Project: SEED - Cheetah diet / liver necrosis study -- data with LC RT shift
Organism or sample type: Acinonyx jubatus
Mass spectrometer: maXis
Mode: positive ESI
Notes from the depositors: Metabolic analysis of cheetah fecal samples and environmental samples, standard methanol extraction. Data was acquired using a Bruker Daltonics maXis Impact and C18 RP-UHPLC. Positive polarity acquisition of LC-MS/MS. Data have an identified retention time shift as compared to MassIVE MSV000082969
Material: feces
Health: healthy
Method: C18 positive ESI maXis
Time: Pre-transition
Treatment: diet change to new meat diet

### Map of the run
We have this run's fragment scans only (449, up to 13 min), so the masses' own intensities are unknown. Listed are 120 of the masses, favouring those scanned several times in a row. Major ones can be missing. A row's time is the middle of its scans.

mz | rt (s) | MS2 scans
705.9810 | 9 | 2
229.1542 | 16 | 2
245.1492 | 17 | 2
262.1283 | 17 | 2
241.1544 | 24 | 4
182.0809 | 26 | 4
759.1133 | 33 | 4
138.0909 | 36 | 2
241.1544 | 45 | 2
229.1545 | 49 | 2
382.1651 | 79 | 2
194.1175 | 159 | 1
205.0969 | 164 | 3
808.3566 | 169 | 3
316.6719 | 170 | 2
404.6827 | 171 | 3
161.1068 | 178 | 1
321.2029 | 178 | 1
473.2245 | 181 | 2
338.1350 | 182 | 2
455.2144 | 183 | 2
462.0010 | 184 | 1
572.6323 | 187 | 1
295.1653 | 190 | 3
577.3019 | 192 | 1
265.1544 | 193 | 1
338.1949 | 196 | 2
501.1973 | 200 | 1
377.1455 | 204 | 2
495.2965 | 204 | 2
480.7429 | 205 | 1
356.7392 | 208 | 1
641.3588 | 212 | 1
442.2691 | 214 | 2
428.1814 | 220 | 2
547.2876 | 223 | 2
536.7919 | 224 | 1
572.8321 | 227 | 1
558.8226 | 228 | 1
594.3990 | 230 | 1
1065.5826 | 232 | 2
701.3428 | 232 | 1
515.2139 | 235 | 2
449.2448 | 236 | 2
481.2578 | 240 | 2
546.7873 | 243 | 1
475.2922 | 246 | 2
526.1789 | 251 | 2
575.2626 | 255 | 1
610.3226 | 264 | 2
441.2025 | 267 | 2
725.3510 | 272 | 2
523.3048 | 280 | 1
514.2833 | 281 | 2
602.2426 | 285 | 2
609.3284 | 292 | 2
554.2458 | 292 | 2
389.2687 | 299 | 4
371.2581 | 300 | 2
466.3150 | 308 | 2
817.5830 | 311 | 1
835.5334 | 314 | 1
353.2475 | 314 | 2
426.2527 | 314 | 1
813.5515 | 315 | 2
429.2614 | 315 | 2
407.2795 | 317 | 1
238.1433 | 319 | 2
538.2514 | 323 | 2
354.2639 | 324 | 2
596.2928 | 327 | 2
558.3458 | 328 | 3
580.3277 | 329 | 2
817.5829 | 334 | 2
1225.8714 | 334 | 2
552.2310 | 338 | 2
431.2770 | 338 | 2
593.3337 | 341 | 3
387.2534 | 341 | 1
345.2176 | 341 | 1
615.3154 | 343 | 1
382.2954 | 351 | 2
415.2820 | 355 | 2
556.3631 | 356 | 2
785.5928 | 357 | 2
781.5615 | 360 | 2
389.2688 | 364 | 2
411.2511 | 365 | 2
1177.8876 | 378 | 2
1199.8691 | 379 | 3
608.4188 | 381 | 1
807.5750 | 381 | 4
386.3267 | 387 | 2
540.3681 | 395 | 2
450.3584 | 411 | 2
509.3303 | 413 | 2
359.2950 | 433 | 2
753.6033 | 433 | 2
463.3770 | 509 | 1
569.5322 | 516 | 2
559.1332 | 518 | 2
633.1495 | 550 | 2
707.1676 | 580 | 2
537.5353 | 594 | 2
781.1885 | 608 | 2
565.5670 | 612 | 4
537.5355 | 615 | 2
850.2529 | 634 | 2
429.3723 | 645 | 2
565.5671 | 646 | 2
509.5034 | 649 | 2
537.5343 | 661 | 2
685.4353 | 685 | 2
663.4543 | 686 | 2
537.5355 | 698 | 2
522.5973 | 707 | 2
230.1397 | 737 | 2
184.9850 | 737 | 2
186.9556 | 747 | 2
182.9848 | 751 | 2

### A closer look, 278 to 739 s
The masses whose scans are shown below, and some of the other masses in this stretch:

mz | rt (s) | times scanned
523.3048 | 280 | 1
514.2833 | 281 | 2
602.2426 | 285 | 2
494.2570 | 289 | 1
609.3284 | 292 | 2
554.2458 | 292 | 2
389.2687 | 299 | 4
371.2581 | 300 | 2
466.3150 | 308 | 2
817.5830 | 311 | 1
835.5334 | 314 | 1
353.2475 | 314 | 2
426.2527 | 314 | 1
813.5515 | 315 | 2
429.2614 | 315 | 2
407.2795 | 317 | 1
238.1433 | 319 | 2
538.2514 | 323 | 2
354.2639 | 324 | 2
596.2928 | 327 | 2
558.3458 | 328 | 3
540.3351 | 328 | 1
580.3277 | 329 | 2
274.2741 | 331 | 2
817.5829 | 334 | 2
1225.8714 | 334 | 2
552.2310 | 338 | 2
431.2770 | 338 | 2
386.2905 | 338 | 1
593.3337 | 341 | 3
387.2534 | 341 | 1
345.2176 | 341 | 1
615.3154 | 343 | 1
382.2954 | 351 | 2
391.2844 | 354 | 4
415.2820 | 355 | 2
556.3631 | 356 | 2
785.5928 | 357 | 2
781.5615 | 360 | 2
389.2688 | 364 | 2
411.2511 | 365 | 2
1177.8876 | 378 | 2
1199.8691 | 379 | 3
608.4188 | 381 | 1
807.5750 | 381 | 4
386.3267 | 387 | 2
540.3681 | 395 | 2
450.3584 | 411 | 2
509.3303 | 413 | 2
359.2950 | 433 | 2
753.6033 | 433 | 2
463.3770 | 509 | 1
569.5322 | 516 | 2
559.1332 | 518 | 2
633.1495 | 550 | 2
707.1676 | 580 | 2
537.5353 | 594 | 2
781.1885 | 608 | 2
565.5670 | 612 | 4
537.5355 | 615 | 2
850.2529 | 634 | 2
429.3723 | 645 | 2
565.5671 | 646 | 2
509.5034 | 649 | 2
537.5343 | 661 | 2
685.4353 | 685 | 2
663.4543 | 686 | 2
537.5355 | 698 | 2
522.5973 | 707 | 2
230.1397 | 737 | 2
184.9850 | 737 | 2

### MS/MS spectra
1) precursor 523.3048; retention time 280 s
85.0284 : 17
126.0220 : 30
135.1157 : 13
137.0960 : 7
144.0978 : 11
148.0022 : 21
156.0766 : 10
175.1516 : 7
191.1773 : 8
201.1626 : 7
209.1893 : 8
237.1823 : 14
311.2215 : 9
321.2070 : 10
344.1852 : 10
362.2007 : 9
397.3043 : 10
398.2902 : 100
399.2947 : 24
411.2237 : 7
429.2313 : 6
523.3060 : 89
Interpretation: Ion C24H47N2O8S+, likely [M+H]+ of C24H46N2O8S; structure open. (p = 0.91).
Chance of each structure for C24H46N2O8S [M+H]+: C[N+](C)(C)CC(CC(=O)[O-])OC(=O)CCCCCCCCCCCCCC(=O)NCCS(=O)(=O)O (in silico) (0.22); none of these (0.78)
Assigned peaks: 85.0284: C4H5O2+; 126.0220: C2H8NO3S+; 135.1157: C10H15+; 137.0960: C9H13O+; 175.1516: C10H23S+; 201.1626: C15H21+; 209.1893: C14H25O+; 311.2215: C18H31O4+; 397.3043: C22H41N2O4+; 398.2902: C22H40NO5+; 429.2313: C22H37O6S+; 523.3060: C24H47N2O8S+ precursor

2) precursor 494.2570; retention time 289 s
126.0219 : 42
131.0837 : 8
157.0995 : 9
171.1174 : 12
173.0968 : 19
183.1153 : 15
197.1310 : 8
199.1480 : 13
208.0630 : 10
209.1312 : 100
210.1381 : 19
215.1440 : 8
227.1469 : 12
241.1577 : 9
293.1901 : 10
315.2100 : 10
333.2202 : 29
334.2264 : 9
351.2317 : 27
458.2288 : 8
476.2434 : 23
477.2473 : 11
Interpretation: Ion formula C26H40NO6S+; adduct and structure open. (p = 0.97). Likely class: Steroids and steroid derivatives.
Chance of each structure: CC(CCC(=O)NCCS(=O)(=O)O)C1CCC2C3C(O)CC4=CC(=O)CCC4(C)C3CC(O)C12C as [M+H-H2O]+ (in silico) (0.12); CC(CCC(=O)NCCS(=O)(=O)O)C1CCC2C3C=CC4=CC(=O)CCC4(C)C3CC(O)C12C as [M+H]+ (in silico) (0.09); none of these (0.79)
Assigned peaks: 126.0219: C2H8NO3S+; 171.1174: C13H15+; 199.1480: C15H19+; 208.0630: C7H14NO4S+; 209.1312: C16H17+; 241.1577: C17H21O+; 293.1901: C21H25O+; 315.2100: C24H27+; 333.2202: C24H29O+; 351.2317: C24H31O2+

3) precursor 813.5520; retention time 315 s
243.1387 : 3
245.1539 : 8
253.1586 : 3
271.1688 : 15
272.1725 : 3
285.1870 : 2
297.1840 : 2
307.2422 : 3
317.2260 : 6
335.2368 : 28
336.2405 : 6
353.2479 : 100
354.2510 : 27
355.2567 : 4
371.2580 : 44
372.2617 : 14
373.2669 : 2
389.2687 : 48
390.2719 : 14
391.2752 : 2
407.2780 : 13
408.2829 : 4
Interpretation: Ion formula C48H77O10+; adduct and structure open. (p = 1.00).
Assigned peaks: 245.1539: C16H21O2+; 271.1688: C18H23O2+; 317.2260: C24H29+; 335.2368: C24H31O+; 353.2479: C24H33O2+; 371.2580: C24H35O3+; 389.2687: C24H37O4+; 407.2780: C24H39O5+

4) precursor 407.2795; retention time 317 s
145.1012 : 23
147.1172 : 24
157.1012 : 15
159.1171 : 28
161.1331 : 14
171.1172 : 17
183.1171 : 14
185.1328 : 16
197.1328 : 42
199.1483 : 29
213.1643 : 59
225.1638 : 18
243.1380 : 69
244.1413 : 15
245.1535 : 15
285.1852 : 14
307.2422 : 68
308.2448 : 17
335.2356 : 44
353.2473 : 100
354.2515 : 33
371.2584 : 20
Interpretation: [M+H]+, C24H38O5, CC(CCC(=O)O)C1CCC2C3C(O)CC4CC(O)CCC4(C)C3CC(=O)C12C, 3-alpha-7-beta-12-keto [level 2].
Assigned peaks: 145.1012: C11H13+; 147.1172: C11H15+; 157.1012: C12H13+; 159.1171: C12H15+; 171.1172: C13H15+; 183.1171: C14H15+; 185.1328: C14H17+; 197.1328: C15H17+; 199.1483: C15H19+; 245.1535: C16H21O2+; 307.2422: C23H31+; 335.2356: C24H31O+; 353.2473: C24H33O2+; 371.2584: C24H35O3+

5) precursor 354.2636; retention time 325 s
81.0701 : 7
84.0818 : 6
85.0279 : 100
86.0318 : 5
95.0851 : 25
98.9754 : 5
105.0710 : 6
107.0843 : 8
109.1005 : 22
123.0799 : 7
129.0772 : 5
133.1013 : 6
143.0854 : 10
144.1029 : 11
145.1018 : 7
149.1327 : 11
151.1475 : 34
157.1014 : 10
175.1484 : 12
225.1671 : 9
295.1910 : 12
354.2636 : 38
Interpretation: CAR 13:2, C20H35NO4, [M+H]+; acylcarnitine by its class-specific fragments.
Assigned peaks: 81.0701: C6H9+; 85.0279: C4H5O2+; 95.0851: C7H11+; 109.1005: C8H13+; 123.0799: C8H11O+; 133.1013: C10H13+; 143.0854: C11H11+; 145.1018: C11H13+; 149.1327: C11H17+; 151.1475: C11H19+; 157.1014: C12H13+; 175.1484: C13H19+; 354.2636: C20H36NO4+ precursor

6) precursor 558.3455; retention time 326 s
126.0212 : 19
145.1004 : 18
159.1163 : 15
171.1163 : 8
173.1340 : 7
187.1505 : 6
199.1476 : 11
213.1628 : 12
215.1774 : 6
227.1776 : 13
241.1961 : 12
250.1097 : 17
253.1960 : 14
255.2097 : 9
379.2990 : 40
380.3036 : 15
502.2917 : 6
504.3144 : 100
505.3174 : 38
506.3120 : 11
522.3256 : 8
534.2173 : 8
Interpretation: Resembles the [M+H]+ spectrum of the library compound (CC(CC(=O)NCCS(=O)(=O)O)C1CCC2C3C(O)CC4CC(O)CCC4(C)C3CC(O)C12C, m/z 502.2833); the precursor differs by +C4H8. That gives C29H51NO7S ([M+H]+). Treat the relationship as a lead only.
Assigned peaks: 126.0212: C2H8NO3S+; 145.1004: C11H13+; 159.1163: C12H15+; 171.1163: C13H15+; 187.1505: C11H23S+; 199.1476: C15H19+; 213.1628: C16H21+; 255.2097: C19H27+; 379.2990: C27H39O+; 504.3144: C29H46NO4S+; 506.3120: C25H48NO7S+; 522.3256: C29H48NO5S+

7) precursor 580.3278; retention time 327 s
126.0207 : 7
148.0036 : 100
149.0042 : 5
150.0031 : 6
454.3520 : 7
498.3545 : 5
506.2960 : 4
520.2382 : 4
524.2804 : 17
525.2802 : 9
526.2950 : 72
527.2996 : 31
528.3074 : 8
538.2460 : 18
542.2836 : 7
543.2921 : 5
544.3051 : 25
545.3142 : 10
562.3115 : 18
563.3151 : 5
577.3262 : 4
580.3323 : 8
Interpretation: Elutes with scan 6, and the two masses fit one molecule, C29H51NO7S, as [M+H]+ there and [M+Na]+ here. That would make the ion C29H51NNaO7S+.
Assigned peaks: 150.0031: C3H4NO6+; 580.3323: C29H51NNaO7S+ precursor

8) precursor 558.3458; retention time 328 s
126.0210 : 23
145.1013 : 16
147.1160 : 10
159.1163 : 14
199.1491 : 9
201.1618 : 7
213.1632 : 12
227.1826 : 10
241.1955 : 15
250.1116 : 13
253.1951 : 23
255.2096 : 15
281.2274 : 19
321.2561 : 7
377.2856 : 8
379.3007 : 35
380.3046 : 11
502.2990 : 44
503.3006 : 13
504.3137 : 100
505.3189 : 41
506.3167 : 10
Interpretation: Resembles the [M+H]+ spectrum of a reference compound (CC(CCC(O)C(C)C(=O)NCCS(=O)(=O)O)C1CCC2C3C(O)CC4CC(O)CCC4(C)C3CC(O)C12C, m/z 574.3408); the precursor differs by -O. Formula C29H51NO7S, [M+H]+. Likely change: one oxygen fewer (a deoxy form). The scaffold is a hypothesis.
Assigned peaks: 126.0210: C2H8NO3S+; 145.1013: C11H13+; 147.1160: C11H15+; 159.1163: C12H15+; 213.1632: C16H21+; 227.1826: C14H27S+; 241.1955: C18H25+; 253.1951: C19H25+; 255.2096: C19H27+; 377.2856: C24H41OS+; 379.3007: C24H43OS+; 504.3137: C29H46NO4S+

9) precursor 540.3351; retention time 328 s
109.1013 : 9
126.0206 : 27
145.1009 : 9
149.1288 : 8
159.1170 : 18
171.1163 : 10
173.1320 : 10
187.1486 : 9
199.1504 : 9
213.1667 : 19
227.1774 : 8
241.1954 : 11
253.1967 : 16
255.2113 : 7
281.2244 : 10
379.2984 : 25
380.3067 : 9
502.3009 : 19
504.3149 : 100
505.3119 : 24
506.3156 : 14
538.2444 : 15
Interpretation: Appears at about the same time as scan 6, and the two masses fit one molecule, C29H51NO7S, as [M+H]+ there and [M+H-H2O]+ here. So this ion is probably C29H50NO6S+.
Chance of each structure for C29H51NO7S [M+H-H2O]+: CC(CCCC(C)C1CCC2C3C(O)CC4CC(O)CCC4(C)C3CC(O)C12C)C(=O)NCCS(=O)(=O)O (0.30); CC(CCCC(C)C1CCC2C3C(O)CC4CC(O)CC(O)C4(C)C3CCC12C)C(=O)NCCS(=O)(=O)O (0.03); none of these (0.67)
Assigned peaks: 109.1013: C8H13+; 145.1009: C11H13+; 159.1170: C12H15+; 171.1163: C13H15+; 173.1320: C13H17+; 187.1486: C14H19+; 199.1504: C12H23S+; 213.1667: C13H25S+; 241.1954: C18H25+; 379.2984: C27H39O+; 504.3149: C29H46NO4S+

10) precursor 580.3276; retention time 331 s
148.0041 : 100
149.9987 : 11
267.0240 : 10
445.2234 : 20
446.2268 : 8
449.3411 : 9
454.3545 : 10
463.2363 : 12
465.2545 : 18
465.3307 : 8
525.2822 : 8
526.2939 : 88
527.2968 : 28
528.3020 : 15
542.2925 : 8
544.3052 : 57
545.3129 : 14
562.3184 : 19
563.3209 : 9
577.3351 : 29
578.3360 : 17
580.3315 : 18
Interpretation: Comes out with scan 6, and together they fit one molecule, C29H51NO7S, as [M+H]+ there and [M+Na]+ here. The ion is then C29H51NNaO7S+.
Assigned peaks: 148.0041: C2H7NNaO3S+; 149.9987: C5H5NNaOS+; 449.3411: C26H50NaO2S+; 463.2363: C23H38NNaO5S+•; 580.3315: C29H51NNaO7S+ precursor

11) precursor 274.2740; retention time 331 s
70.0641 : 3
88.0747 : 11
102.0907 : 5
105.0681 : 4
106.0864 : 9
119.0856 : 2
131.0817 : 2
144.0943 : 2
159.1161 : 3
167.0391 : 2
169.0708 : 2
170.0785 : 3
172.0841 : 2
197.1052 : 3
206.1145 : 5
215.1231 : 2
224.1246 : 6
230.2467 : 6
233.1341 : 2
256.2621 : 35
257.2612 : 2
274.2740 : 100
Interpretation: Ion C16H36NO2+, likely [M+H]+ of C16H35NO2; structure open. (p = 0.90).
Chance of each structure: Lauryldiethanolamine, CCCCCCCCCCCCN(CCO)CCO as [M+H]+ (0.37); Palmitic acid, CCCCCCCCCCCCCCCC(=O)O as [M+NH4]+ (0.20); none of these (0.43)
Assigned peaks: 70.0641: C4H8N+; 88.0747: C4H10NO+; 102.0907: C5H12NO+; 106.0864: C4H12NO2+; 230.2467: C14H32NO+; 256.2621: C16H34NO+; 274.2740: C16H36NO2+ precursor

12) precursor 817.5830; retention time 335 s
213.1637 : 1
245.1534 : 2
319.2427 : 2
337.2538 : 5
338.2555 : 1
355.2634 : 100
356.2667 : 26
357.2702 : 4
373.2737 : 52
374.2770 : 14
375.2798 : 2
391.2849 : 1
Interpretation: Ion formula C48H81O10+; adduct and structure open. (p = 1.00).
Assigned peaks: 355.2634: C24H35O2+; 373.2737: C24H37O3+

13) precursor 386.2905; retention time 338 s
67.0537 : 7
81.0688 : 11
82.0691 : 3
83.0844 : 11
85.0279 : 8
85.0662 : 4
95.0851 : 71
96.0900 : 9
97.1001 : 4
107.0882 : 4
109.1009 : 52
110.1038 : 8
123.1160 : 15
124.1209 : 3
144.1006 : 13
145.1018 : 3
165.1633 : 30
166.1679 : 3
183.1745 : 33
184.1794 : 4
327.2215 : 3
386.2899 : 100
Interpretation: Ion formula C21H40NO5+; adduct and structure open. (p = 1.00).
Assigned peaks: 67.0537: C5H7+; 81.0688: C6H9+; 83.0844: C6H11+; 85.0279: C4H5O2+; 95.0851: C7H11+; 97.1001: C7H13+; 109.1009: C8H13+; 123.1160: C9H15+; 165.1633: C12H21+; 183.1745: C12H23O+; 386.2899: C21H40NO5+ precursor

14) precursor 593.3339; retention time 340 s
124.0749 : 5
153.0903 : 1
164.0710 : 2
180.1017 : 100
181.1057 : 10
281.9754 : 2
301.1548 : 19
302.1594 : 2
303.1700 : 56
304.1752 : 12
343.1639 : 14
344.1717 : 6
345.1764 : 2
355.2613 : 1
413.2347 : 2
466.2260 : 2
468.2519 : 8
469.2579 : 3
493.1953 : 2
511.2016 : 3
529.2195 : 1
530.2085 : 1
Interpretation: Ion C33H45N4O6+, likely [M+H]+ of C33H44N4O6; structure open. (p = 0.98).
Chance of each structure for C33H44N4O6 [M+H]+: Urobilinogen, CCC1=C(C)C(Cc2[nH]c(Cc3[nH]c(CC4NC(=O)C(C)=C4CC)c(C)c3CCC(=O)O)c(CCC(=O)O)c2C)NC1=O (0.47); CCC1=C(C)C(Cc2[nH]c(Cc3[nH]c(CC4NC(=O)C(CC)=C4C)c(C)c3CCC(=O)O)c(CCC(=O)O)c2C)NC1=O (0.14); none of these (0.39)
Assigned peaks: 124.0749: C7H10NO+; 180.1017: C10H14NO2+; 301.1548: C17H21N2O3+; 303.1700: C17H23N2O3+; 343.1639: C19H23N2O4+; 468.2519: C31H34NO3+

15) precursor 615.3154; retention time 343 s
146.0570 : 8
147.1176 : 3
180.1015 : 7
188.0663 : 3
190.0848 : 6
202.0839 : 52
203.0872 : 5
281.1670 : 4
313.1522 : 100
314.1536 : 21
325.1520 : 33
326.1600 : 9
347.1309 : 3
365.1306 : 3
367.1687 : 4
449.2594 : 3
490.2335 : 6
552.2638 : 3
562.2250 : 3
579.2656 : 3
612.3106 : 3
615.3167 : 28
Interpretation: Comes out with scan 14, and the two masses fit one molecule, C33H44N4O6, as [M+H]+ there and [M+Na]+ here. Likely Urobilinogen, CCC1=C(C)C(Cc2[nH]c(Cc3[nH]c(CC4NC(=O)C(C)=C4CC)c(C)c3CCC(=O)O)c(CCC(=O)O)c2C)NC1=O (C33H44N4O6, [M+Na]+). (p = 0.72). Likely class: Tetrapyrroles and derivatives.
Chance of each structure for C33H44N4O6 [M+Na]+: Urobilinogen, CCC1=C(C)C(Cc2[nH]c(Cc3[nH]c(CC4NC(=O)C(C)=C4CC)c(C)c3CCC(=O)O)c(CCC(=O)O)c2C)NC1=O (0.72); CCC1=C(C)C(Cc2[nH]c(Cc3[nH]c(CC4NC(=O)C(CC)=C4C)c(C)c3CCC(=O)O)c(CCC(=O)O)c2C)NC1=O (0.08); none of these (0.20)
Assigned peaks: 146.0570: C7H9NNaO+; 180.1015: C10H14NO2+; 202.0839: C10H13NNaO2+; 313.1522: C16H22N2NaO3+; 325.1520: C17H22N2NaO3+; 326.1600: C16H24NO6+; 615.3167: C33H44N4NaO6+ precursor

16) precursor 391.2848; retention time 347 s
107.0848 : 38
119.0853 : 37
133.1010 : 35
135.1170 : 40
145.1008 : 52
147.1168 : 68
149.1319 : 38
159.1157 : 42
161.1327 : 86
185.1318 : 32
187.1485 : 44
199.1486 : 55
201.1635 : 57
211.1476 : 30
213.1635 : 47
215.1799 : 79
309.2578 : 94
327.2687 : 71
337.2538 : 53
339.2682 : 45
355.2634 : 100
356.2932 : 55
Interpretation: C24H38O4, seen as [M+H]+. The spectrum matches 12-Ketolithocholic acid, CC(CCC(=O)O)C1CCC2C3CCC4CC(O)CCC4(C)C3CC(=O)C12C (MSI level 2).
Assigned peaks: 107.0848: C8H11+; 119.0853: C9H11+; 133.1010: C10H13+; 135.1170: C10H15+; 145.1008: C11H13+; 147.1168: C11H15+; 149.1319: C11H17+; 159.1157: C12H15+; 161.1327: C12H17+; 185.1318: C14H17+; 187.1485: C14H19+; 199.1486: C15H19+; 201.1635: C15H21+; 211.1476: C16H19+; 213.1635: C16H21+; 215.1799: C16H23+; 309.2578: C23H33+; 327.2687: C23H35O+; 355.2634: C24H35O2+

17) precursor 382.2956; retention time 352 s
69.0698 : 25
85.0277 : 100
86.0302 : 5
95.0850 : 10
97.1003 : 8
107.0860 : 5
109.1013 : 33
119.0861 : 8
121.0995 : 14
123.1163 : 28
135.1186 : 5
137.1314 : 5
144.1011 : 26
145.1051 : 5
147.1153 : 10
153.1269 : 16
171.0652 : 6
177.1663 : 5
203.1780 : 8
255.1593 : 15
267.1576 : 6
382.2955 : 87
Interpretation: [M+H]+ of CAR 15:2, C22H39NO4 (rule-based lipid annotation).
Assigned peaks: 69.0698: C5H9+; 85.0277: C4H5O2+; 95.0850: C7H11+; 97.1003: C7H13+; 107.0860: C8H11+; 109.1013: C8H13+; 119.0861: C9H11+; 123.1163: C9H15+; 137.1314: C10H17+; 144.1011: C7H14NO2+; 153.1269: C10H17O+; 171.0652: C8H11O4+; 203.1780: C15H23+; 255.1593: C14H23O4+; 267.1576: C15H23O4+; 382.2955: C22H40NO4+ precursor

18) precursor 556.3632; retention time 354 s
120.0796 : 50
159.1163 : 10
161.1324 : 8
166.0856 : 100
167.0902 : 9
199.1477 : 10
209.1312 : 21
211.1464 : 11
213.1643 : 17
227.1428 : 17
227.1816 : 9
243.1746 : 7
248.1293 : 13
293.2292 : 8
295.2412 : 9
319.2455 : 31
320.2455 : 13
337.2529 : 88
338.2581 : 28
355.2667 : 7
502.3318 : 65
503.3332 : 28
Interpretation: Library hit: Phe-CA; C33H49NO6; [M+H]+; CC(CCC(=O)NC(Cc1ccccc1)C(=O)O)C1CCC2C3C(O)CC4CC(O)CCC4(C)C3CC(O)C12C.
Assigned peaks: 120.0796: C8H10N+ phenylalanine immonium; 159.1163: C12H15+; 161.1324: C12H17+; 166.0856: C9H12NO2+ from *NC(Cc1ccccc1)C(=O)O; 199.1477: C15H19+; 209.1312: C16H17+; 213.1643: C16H21+; 227.1428: C16H19O+; 243.1746: C17H23O+; 295.2412: C22H31+; 337.2529: C24H33O+; 502.3318: C33H44NO3+

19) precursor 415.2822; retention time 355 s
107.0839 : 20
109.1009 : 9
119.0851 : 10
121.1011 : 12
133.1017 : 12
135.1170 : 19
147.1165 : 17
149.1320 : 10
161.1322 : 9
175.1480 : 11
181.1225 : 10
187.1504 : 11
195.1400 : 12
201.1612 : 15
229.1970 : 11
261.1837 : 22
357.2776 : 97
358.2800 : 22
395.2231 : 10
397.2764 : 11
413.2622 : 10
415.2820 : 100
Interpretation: C24H40O4, [M+Na]+: ChenoDeoxyCholic acid or an isomer (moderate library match). CC(CCC(=O)O)C1CCC2C3C(O)CC4CC(O)CCC4(C)C3CCC12C Alternative with the same formula: Isodeoxycholic acid (CC(CCC(=O)O)C1CCC2C3C(O)CC4CCCCC4(C)C3CC(O)C12C).
Assigned peaks: 109.1009: C8H13+; 119.0851: C9H11+; 121.1011: C9H13+; 133.1017: C10H13+; 135.1170: C10H15+; 147.1165: C11H15+; 149.1320: C11H17+; 161.1322: C12H17+; 175.1480: C13H19+; 181.1225: C11H17O2+; 261.1837: C17H25O2+; 357.2776: C24H37O2+; 415.2820: C24H40NaO4+ precursor

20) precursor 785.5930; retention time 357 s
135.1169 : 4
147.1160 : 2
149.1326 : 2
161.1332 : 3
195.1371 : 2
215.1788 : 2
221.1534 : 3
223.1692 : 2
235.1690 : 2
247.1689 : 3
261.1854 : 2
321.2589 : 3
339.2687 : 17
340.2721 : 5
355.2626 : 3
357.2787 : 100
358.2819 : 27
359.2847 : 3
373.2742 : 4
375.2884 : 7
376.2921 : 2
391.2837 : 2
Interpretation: Elutes with scan 19, and the two masses fit one molecule, C24H40O4, as [M+Na]+ there and [2M+H]+ here. The ion is then C48H81O8+.
Assigned peaks: 339.2687: C24H35O+; 357.2787: C24H37O2+; 373.2742: C24H37O3+; 375.2884: C24H39O3+

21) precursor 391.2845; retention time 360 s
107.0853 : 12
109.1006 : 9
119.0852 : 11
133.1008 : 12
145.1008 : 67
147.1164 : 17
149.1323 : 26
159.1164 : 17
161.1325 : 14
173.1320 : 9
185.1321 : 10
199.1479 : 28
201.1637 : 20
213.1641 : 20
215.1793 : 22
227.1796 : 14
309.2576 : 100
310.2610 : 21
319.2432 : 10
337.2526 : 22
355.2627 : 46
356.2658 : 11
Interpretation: [M+H]+ of 12-Ketolithocholic acid (C24H38O4); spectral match. CC(CCC(=O)O)C1CCC2C3CCC4CC(O)CCC4(C)C3CC(=O)C12C.
Assigned peaks: 107.0853: C8H11+; 109.1006: C8H13+; 119.0852: C9H11+; 133.1008: C10H13+; 145.1008: C11H13+; 147.1164: C11H15+; 149.1323: C11H17+; 159.1164: C12H15+; 161.1325: C12H17+; 173.1320: C13H17+; 185.1321: C14H17+; 199.1479: C15H19+; 201.1637: C15H21+; 213.1641: C16H21+; 215.1793: C16H23+; 227.1796: C17H23+; 309.2576: C23H33+; 337.2526: C24H33O+; 355.2627: C24H35O2+

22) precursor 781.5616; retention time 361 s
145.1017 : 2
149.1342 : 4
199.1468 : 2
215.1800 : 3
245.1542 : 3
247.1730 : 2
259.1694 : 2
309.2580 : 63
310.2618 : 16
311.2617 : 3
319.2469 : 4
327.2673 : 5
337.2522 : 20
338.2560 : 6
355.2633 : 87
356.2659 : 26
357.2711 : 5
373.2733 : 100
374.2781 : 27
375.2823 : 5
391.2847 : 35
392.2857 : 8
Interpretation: Ion formula C48H77O8+; adduct and structure open. (p = 1.00).
Assigned peaks: 309.2580: C23H33+; 327.2673: C23H35O+; 337.2522: C24H33O+; 355.2633: C24H35O2+; 373.2733: C24H37O3+; 391.2847: C24H39O4+

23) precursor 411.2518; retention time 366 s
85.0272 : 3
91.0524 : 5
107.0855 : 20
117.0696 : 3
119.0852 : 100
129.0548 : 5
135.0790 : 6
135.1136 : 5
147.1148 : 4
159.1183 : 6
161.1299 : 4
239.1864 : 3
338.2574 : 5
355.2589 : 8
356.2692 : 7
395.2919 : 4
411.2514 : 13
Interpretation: Ion C24H36NaO4+, likely [M+Na]+ of C24H36O4; structure open. (p = 0.97).
Chance of each structure for C24H36O4 [M+Na]+: 3,12-Diketocholanic acid, CC(CCC(=O)O)C1CCC2C3CCC4CC(=O)CCC4(C)C3CC(=O)C12C (0.45); 7alpha-hydroxy-3-oxochol-4-en-24-oate, CC(CCC(=O)O)C1CCC2C3C(O)CC4=CC(=O)CCC4(C)C3CCC12C (0.23); 3,6-Diketocholanic acid, CC(CCC(=O)O)C1CCC2C3CC(=O)C4CC(=O)CCC4(C)C3CCC12C (0.08); none of these (0.24)
Assigned peaks: 107.0855: C8H11+; 119.0852: C9H11+; 129.0548: C6H9O3+; 355.2589: C22H36NaO2+; 411.2514: C24H36NaO4+ precursor

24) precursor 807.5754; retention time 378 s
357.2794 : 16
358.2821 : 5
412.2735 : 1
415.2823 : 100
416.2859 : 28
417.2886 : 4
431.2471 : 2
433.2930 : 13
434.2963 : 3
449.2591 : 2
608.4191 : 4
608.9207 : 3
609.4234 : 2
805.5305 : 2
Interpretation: Ion formula C48H80NaO8+; adduct and structure open. (p = 1.00). Likely class: Steroids and steroid derivatives.
Assigned peaks: 357.2794: C24H37O2+

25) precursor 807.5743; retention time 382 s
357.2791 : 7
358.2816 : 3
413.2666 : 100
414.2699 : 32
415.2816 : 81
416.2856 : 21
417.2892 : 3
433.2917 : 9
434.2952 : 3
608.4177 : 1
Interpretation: Ion formula C48H80NaO8+; adduct and structure open. (p = 0.96). Likely class: Steroids and steroid derivatives.
Assigned peaks: 357.2791: C24H37O2+; 415.2816: C24H40NaO4+; 433.2917: C24H42NaO5+

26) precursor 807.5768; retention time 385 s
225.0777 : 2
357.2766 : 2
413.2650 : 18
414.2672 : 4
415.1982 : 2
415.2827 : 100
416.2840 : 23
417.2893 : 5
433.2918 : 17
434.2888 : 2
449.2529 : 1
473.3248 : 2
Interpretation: Ion formula C48H80NaO8+; adduct and structure open. (p = 1.00).
Assigned peaks: 413.2650: C24H38NaO4+; 433.2918: C24H42NaO5+

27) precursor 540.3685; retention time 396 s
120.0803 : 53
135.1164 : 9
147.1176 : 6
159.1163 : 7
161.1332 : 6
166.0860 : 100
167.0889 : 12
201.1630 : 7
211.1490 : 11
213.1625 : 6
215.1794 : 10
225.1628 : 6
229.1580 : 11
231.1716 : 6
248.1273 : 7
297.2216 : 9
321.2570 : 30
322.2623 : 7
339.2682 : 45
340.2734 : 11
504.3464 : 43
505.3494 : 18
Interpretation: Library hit: Phe-DCA; C33H49NO5; [M+H]+; CC(CCC(=O)NC(Cc1ccccc1)C(=O)O)C1CCC2C3CCC4CC(O)CCC4(C)C3CC(O)C12C. The isomer Phenylalanine conjugated chenodeoxycholic acid (CC(CCC(=O)NC(Cc1ccccc1)C(=O)O)C1CCC2C3C(O)CC4CC(O)CCC4(C)C3CCC12C) fits about as well.
Assigned peaks: 120.0803: C8H10N+; 135.1164: C10H15+; 159.1163: C12H15+; 166.0860: C9H12NO2+; 201.1630: C15H21+; 213.1625: C16H21+; 215.1794: C16H23+; 225.1628: C17H21+; 229.1580: C16H21O+; 248.1273: C14H18NO3+; 297.2216: C21H29O+; 321.2570: C24H33+; 339.2682: C24H35O+; 504.3464: C33H46NO3+

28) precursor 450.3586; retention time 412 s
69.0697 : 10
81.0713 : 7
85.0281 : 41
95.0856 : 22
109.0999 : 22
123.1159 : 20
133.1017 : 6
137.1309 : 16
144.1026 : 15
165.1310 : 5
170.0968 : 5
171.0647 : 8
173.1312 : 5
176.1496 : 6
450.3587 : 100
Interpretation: Ion formula C27H48NO4+; adduct and structure open. (p = 1.00).
Assigned peaks: 69.0697: C5H9+; 85.0281: C4H5O2+; 95.0856: C7H11+; 123.1159: C9H15+; 133.1017: C10H13+; 170.0968: C12H12N+; 171.0647: C8H11O4+; 173.1312: C13H17+; 450.3587: C27H48NO4+ precursor

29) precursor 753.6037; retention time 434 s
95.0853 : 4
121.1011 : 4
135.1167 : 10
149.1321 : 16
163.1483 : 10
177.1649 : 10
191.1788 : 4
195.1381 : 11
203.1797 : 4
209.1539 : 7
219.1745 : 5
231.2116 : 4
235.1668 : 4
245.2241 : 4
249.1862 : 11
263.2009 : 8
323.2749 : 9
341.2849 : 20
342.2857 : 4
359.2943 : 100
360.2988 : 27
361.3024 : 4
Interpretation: Ion formula C48H81O6+; adduct and structure open. (p = 1.00).
Assigned peaks: 95.0853: C7H11+; 135.1167: C10H15+; 149.1321: C11H17+; 163.1483: C12H19+; 191.1788: C14H23+; 195.1381: C12H19O2+; 209.1539: C13H21O2+; 219.1745: C15H23O+; 263.2009: C17H27O2+; 359.2943: C24H39O2+

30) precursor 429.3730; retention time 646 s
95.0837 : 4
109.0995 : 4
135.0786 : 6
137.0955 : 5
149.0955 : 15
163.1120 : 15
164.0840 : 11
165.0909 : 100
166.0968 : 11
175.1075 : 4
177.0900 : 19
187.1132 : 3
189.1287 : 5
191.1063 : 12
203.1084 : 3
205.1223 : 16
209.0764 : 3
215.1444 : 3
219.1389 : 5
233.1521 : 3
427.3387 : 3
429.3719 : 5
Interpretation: Ion formula C29H49O2+; adduct and structure open. (p = 0.98).
Chance of each structure for C29H48O2 [M+H]+: Cc1c(C)c2c(c(C)c1O)CCC(C)(C=CCC(C)CCCC(C)CCCC(C)C)O2 (0.26); none of these (0.74)
Assigned peaks: 137.0955: C9H13O+; 149.0955: C10H13O+; 163.1120: C11H15O+; 165.0909: C10H13O2+; 177.0900: C11H13O2+; 191.1063: C12H15O2+; 205.1223: C13H17O2+; 429.3719: C29H49O2+ precursor

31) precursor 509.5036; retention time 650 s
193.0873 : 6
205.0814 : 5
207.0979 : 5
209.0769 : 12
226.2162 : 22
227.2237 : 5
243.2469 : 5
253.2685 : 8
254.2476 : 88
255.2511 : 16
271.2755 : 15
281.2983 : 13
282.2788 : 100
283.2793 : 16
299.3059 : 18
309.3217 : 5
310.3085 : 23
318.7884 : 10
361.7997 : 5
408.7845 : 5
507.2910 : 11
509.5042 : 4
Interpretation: Ion C32H65N2O2+, likely [M+H]+ of C32H64N2O2; structure open. (p = 0.93).
Chance of each structure for C32H64N2O2 [M+H]+: N-[2-(tetradecanoylamino)ethyl]hexadecanamide, CCCCCCCCCCCCCCCC(=O)NCCNC(=O)CCCCCCCCCCCCC (0.50); none of these (0.50)
Assigned peaks: 226.2162: C14H28NO+; 254.2476: C16H32NO+; 282.2788: C18H36NO+; 299.3059: C18H39N2O+; 509.5042: C32H65N2O2+ precursor

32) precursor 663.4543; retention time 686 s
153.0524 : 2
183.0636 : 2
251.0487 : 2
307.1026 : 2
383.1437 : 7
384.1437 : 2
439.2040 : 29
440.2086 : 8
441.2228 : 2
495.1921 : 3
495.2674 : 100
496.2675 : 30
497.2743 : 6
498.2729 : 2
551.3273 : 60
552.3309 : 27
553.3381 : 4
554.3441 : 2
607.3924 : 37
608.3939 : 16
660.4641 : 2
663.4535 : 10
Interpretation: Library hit: Tris(2,4-di-tert-butylphenyl)phosphate; C42H63O4P; [M+H]+; CC(C)(C)c1ccc(OP(=O)(Oc2ccc(C(C)(C)C)cc2C(C)(C)C)Oc2ccc(C(C)(C)C)cc2C(C)(C)C)c(C(C)(C)C)c1.
Assigned peaks: 439.2040: C26H32O4P+; 551.3273: C34H48O4P+; 663.4535: C42H64O4P+ precursor

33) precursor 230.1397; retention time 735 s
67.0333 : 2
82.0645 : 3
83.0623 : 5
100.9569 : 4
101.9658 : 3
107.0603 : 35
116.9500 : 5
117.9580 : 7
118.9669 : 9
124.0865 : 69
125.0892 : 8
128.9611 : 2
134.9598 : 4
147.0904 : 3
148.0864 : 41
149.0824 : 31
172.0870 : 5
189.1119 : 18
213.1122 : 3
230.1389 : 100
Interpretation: Ion formula C12H16N5+; adduct and structure open. (p = 1.00).
Assigned peaks: 82.0645: C5H8N+; 107.0603: C6H7N2+; 124.0865: C6H10N3+; 148.0864: C8H10N3+; 149.0824: C7H9N4+; 172.0870: C10H10N3+; 213.1122: C12H13N4+; 230.1389: C12H16N5+ precursor

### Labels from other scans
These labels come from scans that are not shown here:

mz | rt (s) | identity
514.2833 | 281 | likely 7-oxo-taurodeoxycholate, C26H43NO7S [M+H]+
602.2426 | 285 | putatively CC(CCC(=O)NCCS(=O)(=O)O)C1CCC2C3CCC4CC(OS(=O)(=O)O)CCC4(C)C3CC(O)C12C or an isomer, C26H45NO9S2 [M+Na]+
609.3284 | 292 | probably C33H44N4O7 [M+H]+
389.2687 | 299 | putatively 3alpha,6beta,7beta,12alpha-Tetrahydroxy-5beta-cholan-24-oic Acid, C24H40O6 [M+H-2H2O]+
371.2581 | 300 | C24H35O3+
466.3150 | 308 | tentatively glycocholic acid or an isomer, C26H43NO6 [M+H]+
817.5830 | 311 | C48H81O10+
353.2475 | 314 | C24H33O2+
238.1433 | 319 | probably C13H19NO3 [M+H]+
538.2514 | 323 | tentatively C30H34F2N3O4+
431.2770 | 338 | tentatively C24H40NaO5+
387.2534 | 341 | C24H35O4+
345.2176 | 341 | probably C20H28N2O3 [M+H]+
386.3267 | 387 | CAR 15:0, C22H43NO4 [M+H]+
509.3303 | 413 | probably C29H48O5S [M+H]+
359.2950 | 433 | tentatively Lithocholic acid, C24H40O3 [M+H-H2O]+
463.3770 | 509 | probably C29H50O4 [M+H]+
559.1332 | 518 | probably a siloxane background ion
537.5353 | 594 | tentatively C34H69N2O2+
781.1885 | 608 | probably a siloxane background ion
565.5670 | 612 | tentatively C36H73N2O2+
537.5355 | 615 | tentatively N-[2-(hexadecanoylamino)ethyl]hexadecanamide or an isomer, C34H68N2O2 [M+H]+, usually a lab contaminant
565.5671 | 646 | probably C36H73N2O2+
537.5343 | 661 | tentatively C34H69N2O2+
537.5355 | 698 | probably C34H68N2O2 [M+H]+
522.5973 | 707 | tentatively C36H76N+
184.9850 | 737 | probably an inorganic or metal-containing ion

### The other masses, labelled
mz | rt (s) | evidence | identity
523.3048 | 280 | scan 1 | probably C24H46N2O8S [M+H]+
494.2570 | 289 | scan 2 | C26H40NO6S+
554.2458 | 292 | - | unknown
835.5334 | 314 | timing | probably [2M+Na]+ of the molecule that gives 407.2795 (putatively 3-alpha-7-beta-12-keto)
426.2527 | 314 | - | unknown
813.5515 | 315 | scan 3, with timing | probably [2M+H]+ of the molecule that gives 407.2795 (putatively 3-alpha-7-beta-12-keto)
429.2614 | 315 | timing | probably [M+Na]+ of the molecule that gives 407.2795 (putatively 3-alpha-7-beta-12-keto)
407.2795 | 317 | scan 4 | putatively 3-alpha-7-beta-12-keto, C24H38O5 [M+H]+
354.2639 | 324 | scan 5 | CAR 13:2, C20H35NO4 [M+H]+
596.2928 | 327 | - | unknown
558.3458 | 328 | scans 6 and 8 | probably C29H51NO7S [M+H]+
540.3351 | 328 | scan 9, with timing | probably [M+H-H2O]+ of the molecule that gives 558.3458 (C29H51NO7S)
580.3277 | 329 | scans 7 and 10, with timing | probably [M+Na]+ of the molecule that gives 558.3458 (C29H51NO7S)
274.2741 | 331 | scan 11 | probably C16H35NO2 [M+H]+
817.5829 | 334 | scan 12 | C48H81O10+
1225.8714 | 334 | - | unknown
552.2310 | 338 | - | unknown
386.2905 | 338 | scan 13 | C21H40NO5+
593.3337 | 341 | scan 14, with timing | probably [M+H]+ of the molecule that gives 615.3154 (likely Urobilinogen)
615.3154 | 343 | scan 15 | likely Urobilinogen, C33H44N4O6 [M+Na]+
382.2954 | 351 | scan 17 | CAR 15:2, C22H39NO4 [M+H]+
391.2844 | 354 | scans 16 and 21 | putatively 12-Ketolithocholic acid, C24H38O4 [M+H]+
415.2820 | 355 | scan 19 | tentatively ChenoDeoxyCholic acid or an isomer, C24H40O4 [M+Na]+
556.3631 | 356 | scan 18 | putatively Phe-CA, C33H49NO6 [M+H]+
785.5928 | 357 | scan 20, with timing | probably [2M+H]+ of the molecule that gives 415.2820 (tentatively ChenoDeoxyCholic acid or an isomer)
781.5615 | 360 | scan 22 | C48H77O8+
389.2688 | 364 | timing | probably [M+H]+ of the molecule that gives 411.2511 (C24H36O4)
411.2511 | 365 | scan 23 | probably C24H36O4 [M+Na]+
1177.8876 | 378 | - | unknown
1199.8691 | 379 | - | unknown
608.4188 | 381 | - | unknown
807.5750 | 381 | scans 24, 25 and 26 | C48H80NaO8+
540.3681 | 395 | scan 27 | putatively Phe-DCA or an isomer, C33H49NO5 [M+H]+
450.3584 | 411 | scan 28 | C27H48NO4+
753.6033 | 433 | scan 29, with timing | probably [2M+H]+ of the molecule that gives 359.2950 (tentatively Lithocholic acid)
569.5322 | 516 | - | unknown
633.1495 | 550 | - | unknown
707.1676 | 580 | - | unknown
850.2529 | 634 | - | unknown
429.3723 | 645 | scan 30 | C29H49O2+
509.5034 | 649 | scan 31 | probably C32H64N2O2 [M+H]+
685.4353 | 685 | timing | probably [M+Na]+ of the molecule that gives 663.4543 (putatively Tris(2,4-di-tert-butylphenyl)phosphate), usually a lab contaminant
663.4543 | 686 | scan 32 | putatively Tris(2,4-di-tert-butylphenyl)phosphate, C42H63O4P [M+H]+, usually a lab contaminant
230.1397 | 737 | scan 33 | C12H16N5+

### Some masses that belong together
- At 317 s, 4 masses probably come from one molecule, putatively 3-alpha-7-beta-12-keto (C24H38O5): 407.2795 [M+H]+, 429.2614 [M+Na]+, 813.5515 [2M+H]+ and 835.5334 [2M+Na]+.
- At 328 s, 3 masses probably come from one molecule, C29H51NO7S: 558.3458 [M+H]+, 580.3277 [M+Na]+ and 540.3351 [M+H-H2O]+.
- At 343 s, 2 masses probably come from one molecule, likely Urobilinogen (C33H44N4O6): 615.3154 [M+Na]+ and 593.3337 [M+H]+.
- At 355 s, 2 masses probably come from one molecule, tentatively ChenoDeoxyCholic acid or an isomer (C24H40O4): 415.2820 [M+Na]+ and 785.5928 [2M+H]+.
- At 365 s, 2 masses probably come from one molecule, C24H36O4: 411.2511 [M+Na]+ and 389.2688 [M+H]+.
- At 433 s, 2 masses probably come from one molecule, tentatively Lithocholic acid (C24H40O3): 359.2950 [M+H-H2O]+ and 753.6033 [2M+H]+.
- At 686 s, 2 masses probably come from one molecule, putatively Tris(2,4-di-tert-butylphenyl)phosphate (C42H63O4P), usually a lab contaminant: 663.4543 [M+H]+ and 685.4353 [M+Na]+.